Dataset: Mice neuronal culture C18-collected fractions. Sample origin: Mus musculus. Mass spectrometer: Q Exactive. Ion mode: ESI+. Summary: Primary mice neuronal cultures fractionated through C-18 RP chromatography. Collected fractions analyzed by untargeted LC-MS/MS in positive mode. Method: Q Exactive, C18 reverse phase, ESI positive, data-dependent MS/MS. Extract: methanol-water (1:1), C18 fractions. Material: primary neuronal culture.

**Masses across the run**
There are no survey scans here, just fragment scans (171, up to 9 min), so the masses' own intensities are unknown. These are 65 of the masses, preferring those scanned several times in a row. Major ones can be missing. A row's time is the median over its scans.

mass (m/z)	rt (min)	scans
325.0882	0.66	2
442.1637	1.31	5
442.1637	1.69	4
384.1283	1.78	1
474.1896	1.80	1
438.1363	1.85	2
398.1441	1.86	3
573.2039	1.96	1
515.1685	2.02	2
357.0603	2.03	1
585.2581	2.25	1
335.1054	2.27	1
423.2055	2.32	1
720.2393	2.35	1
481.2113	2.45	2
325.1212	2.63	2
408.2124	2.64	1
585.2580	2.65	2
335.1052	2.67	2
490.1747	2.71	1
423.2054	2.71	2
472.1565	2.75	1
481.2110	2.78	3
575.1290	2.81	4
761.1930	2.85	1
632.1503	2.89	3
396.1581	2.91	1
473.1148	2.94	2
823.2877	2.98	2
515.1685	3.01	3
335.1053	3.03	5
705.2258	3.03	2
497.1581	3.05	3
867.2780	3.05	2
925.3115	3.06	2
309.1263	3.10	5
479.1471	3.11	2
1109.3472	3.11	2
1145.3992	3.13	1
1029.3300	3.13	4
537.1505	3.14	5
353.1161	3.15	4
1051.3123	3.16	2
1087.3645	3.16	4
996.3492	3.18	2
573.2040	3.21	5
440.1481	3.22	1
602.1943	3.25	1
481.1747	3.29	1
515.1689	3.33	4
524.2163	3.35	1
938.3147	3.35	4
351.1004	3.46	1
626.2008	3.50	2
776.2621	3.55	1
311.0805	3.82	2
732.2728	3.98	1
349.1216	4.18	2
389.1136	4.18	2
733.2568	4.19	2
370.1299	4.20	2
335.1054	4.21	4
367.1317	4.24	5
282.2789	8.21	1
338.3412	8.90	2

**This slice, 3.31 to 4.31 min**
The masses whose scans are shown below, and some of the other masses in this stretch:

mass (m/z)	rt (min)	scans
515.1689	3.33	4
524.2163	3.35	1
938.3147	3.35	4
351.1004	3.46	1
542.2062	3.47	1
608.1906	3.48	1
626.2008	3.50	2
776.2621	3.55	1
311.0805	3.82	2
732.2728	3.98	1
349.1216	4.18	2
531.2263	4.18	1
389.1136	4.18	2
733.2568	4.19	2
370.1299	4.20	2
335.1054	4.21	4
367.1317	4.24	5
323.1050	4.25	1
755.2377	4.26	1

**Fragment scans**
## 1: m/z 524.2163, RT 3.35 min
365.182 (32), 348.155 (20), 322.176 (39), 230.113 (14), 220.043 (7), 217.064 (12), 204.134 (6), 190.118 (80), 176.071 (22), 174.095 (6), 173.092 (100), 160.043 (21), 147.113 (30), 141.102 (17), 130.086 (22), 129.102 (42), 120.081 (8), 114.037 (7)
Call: Best ion formula, uncertain: C23H34N5O7S+. (p = 0.80).
Assigned peaks:
  365.182 C17H25N4O5+ loss of C6H9NO2S
  322.176 C16H24N3O4+
  230.113 C9H16N3O4+
  204.134 C8H18N3O3+
  190.118 C7H16N3O3+
  173.092 C7H13N2O3+
  147.113 C6H15N2O2+
  141.102 C7H13N2O+
  130.086 C6H12NO2+
  129.102 C6H13N2O+
  120.081 C8H10N+
  114.037 C5H8NS+
Ranked candidates for C23H33N5O7S [M+H]+:
  CC1(C)SC(C(NC(=O)Cc2ccccc2)C(=O)NCCCCC(NC(N)=O)C(=O)O)NC1C(=O)O (in silico) (0.11)
  not listed (0.89)

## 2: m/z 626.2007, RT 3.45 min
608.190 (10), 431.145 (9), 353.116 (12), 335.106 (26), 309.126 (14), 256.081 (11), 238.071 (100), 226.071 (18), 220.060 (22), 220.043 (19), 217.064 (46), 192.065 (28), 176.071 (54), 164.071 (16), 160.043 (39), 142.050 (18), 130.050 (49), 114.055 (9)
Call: Small ions: 142.050 C6H8NO3+, 130.050 C5H8NO3+, 114.055 C5H8NO2+. No confident formula. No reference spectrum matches.

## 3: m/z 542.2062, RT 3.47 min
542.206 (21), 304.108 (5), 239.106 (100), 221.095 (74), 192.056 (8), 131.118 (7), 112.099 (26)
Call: Small ions: 131.118 C6H15N2O+. Candidate ion formulas, none certain: C26H32N5O6S+ 0.09. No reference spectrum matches.

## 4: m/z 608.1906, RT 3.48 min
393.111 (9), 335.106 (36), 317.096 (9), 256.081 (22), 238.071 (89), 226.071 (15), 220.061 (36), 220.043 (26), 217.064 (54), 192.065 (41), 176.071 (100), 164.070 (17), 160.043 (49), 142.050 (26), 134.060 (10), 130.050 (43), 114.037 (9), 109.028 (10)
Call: Small ions: 142.050 C6H8NO3+, 130.050 C5H8NO3+, 109.028 C6H5O2+. Candidate ion formulas, none certain: C27H34N3O11S+ 0.15. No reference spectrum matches.

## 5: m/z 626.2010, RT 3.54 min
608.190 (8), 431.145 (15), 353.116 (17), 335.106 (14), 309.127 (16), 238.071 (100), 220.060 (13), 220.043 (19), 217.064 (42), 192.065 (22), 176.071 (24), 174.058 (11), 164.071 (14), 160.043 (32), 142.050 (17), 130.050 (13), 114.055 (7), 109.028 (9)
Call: Formula only (level 4): C25H29F2N7O10, [M+H]+.
Assigned peaks:
  608.190 C25H28F2N7O9+ loss of H2O
  192.065 C10H10NO3+
  174.058 C5H6F2N5+
  164.071 C9H10NO2+
  142.050 C6H8NO3+
  130.050 C5H8NO3+
  114.055 C5H8NO2+
  109.028 C6H5O2+

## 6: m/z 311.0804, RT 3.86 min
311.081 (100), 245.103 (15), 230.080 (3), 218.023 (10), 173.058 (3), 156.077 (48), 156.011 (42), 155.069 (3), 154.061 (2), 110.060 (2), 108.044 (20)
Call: Sulfadimethoxine, C12H14N4O4S, [M+H]+, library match (level 2). SMILES COc1cc(NS(=O)(=O)c2ccc(N)cc2)nc(OC)n1 Ambiguous: Sulfadoxine (COc1ncnc(NS(=O)(=O)c2ccc(N)cc2)c1OC) fits too.
Assigned peaks:
  311.081 precursor
  245.103 C12H13N4O2+ loss of H2O2S
  218.023 C6H8N3O4S+ loss of C6H7N
  156.077 C6H10N3O2+ loss of C6H5NO2S
  156.011 C6H6NO2S+ loss of C6H9N3O2
  154.061 C6H8N3O2+ loss of C6H7NO2S
  110.060 C6H8NO+
  108.044 C6H6NO+

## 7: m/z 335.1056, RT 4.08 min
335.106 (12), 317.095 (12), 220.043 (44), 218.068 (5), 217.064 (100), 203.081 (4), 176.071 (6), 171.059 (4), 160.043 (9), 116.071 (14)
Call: [M+H]+ of C16H18N2O4S. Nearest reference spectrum Penicillin G, c1cccc(CC(O)=NC2C(=O)N3C2SC(C)(C)C3C(=O)O)c1; the fit is partial, so an isomer is as likely. Compound class: Organic acids and derivatives / Carboxylic acids and derivatives.
Assigned peaks:
  335.106 precursor
  317.095 C16H17N2O3S+ loss of H2O
  203.081 C11H11N2O2+ loss of C5H8O2S
  171.059 C7H11N2OS+ loss of C9H8O3
  116.071 C5H10NO2+

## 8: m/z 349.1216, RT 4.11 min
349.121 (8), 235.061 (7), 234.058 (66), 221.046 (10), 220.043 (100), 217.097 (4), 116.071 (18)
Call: Best ion formula, uncertain: C17H21N2O4S+. (p = 0.81).
Assigned peaks:
  349.121 precursor
  234.058 C12H12NO2S+ loss of C5H9NO2
  217.097 C12H13N2O2+ loss of C5H8O2S
  116.071 C5H10NO2+

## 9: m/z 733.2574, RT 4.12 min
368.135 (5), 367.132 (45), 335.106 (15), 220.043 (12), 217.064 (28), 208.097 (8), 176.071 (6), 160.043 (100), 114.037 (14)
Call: Ion formula C34H45N4O10S2+; adduct and structure open. (p = 0.97). Class: Carboxylic acids and derivatives.
Assigned peaks:
  208.097 C11H14NO3+
  114.037 C5H8NS+

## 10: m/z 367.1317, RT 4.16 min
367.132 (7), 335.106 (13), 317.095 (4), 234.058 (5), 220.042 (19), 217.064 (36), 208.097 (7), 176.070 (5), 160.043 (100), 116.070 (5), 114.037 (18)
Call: [M+H]+ of C17H22N2O5S, probably COC(=O)C(NC(=O)Cc1ccccc1)C1NC(C(=O)O)C(C)(C)S1. (p = 0.72). Class: Carboxylic acids and derivatives.
Assigned peaks:
  367.132 precursor
  335.106 C16H19N2O4S+ loss of CH4O
  317.095 C16H17N2O3S+
  234.058 C12H12NO2S+ loss of C5H11NO3
  208.097 C11H14NO3+ (*C(NC(=O)Cc1ccccc1)C(=O)OC)
  116.070 C5H10NO2+
  114.037 C5H8NS+
Ranked candidates for C17H22N2O5S [M+H]+:
  COC(=O)C(NC(=O)Cc1ccccc1)C1NC(C(=O)O)C(C)(C)S1 (0.72)
  not listed (0.28)

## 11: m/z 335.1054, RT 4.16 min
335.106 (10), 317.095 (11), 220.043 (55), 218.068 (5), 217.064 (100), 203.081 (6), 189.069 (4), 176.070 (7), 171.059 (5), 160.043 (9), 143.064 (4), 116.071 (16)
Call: Level 2: Penicillin G | C16H18N2O4S | [M+H]+ | C1(C)(C)SC2C(N=C(O)Cc3ccccc3)C(=O)N2C1C(=O)O Stereochemistry is not determined.
Assigned peaks:
  335.106 precursor
  317.095 C16H17N2O3S+ loss of H2O
  203.081 C11H11N2O2+ loss of C5H8O2S
  171.059 C7H11N2OS+ loss of C9H8O3
  143.064 C6H11N2S+ loss of C10H8O4
  116.071 C5H10NO2+

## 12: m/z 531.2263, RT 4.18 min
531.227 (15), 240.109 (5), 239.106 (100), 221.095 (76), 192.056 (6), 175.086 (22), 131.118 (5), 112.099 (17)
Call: Small ions: 131.118 C6H15N2O+. Candidate ion formulas, none certain: C32H32N2NaO4+ 0.37; C34H31N2O4+ 0.09. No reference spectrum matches.

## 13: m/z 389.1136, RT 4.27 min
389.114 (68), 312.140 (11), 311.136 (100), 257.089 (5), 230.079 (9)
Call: Comes out with scan 10, and the two masses fit one molecule, C17H22N2O5S, as [M+H]+ there and [M+Na]+ here. [M+Na]+ of C17H22N2O5S, probably COC(=O)C(NC(=O)Cc1ccccc1)C1NC(C(=O)O)C(C)(C)S1. (p = 0.70). Class: Carboxylic acids and derivatives.
Assigned peaks:
  389.114 precursor
  311.136 C16H20N2NaO3+ loss of CH2O2S
  257.089 C12H14N2NaO3+ loss of C5H8O2S
  230.079 C11H13NNaO3+ loss of C6H9NO2S
Ranked candidates for C17H22N2O5S [M+Na]+:
  COC(=O)C(NC(=O)Cc1ccccc1)C1NC(C(=O)O)C(C)(C)S1 (0.70)
  not listed (0.30)

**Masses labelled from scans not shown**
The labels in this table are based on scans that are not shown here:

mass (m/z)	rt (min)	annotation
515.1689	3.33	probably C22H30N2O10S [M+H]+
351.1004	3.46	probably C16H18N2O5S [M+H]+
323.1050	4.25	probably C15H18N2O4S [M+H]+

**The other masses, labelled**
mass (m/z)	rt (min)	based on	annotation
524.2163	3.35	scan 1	tentatively C23H34N5O7S+
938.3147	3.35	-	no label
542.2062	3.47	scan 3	no label
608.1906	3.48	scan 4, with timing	probably [M+H-H2O]+ of the molecule that gives 626.2008 (C25H29F2N7O10)
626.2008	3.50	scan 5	probably C25H29F2N7O10 [M+H]+
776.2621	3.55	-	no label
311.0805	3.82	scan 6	putatively Sulfadimethoxine or an isomer, C12H14N4O4S [M+H]+, often an added standard
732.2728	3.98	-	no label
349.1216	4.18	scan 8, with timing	probably [M+H-H2O]+ of the molecule that gives 367.1317 (C17H22N2O5S)
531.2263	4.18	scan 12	no label
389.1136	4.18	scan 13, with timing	probably [M+Na]+ of the molecule that gives 367.1317 (C17H22N2O5S)
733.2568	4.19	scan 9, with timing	probably [2M+H]+ of the molecule that gives 367.1317 (C17H22N2O5S)
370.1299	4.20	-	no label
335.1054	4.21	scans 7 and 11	putatively Penicillin G, C16H18N2O4S [M+H]+
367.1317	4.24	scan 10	likely COC(=O)C(NC(=O)Cc1ccccc1)C1NC(C(=O)O)C(C)(C)S1, C17H22N2O5S [M+H]+
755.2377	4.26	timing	probably [2M+Na]+ of the molecule that gives 367.1317 (C17H22N2O5S)

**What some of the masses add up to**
- At 3.50 min, 2 masses probably come from one molecule, C25H29F2N7O10: 626.2008 [M+H]+ and 608.1906 [M+H-H2O]+.
- At 4.24 min, 5 masses probably come from one molecule, likely COC(=O)C(NC(=O)Cc1ccccc1)C1NC(C(=O)O)C(C)(C)S1 (C17H22N2O5S): 367.1317 [M+H]+, 389.1136 [M+Na]+, 349.1216 [M+H-H2O]+, 733.2568 [2M+H]+ and 755.2377 [2M+Na]+.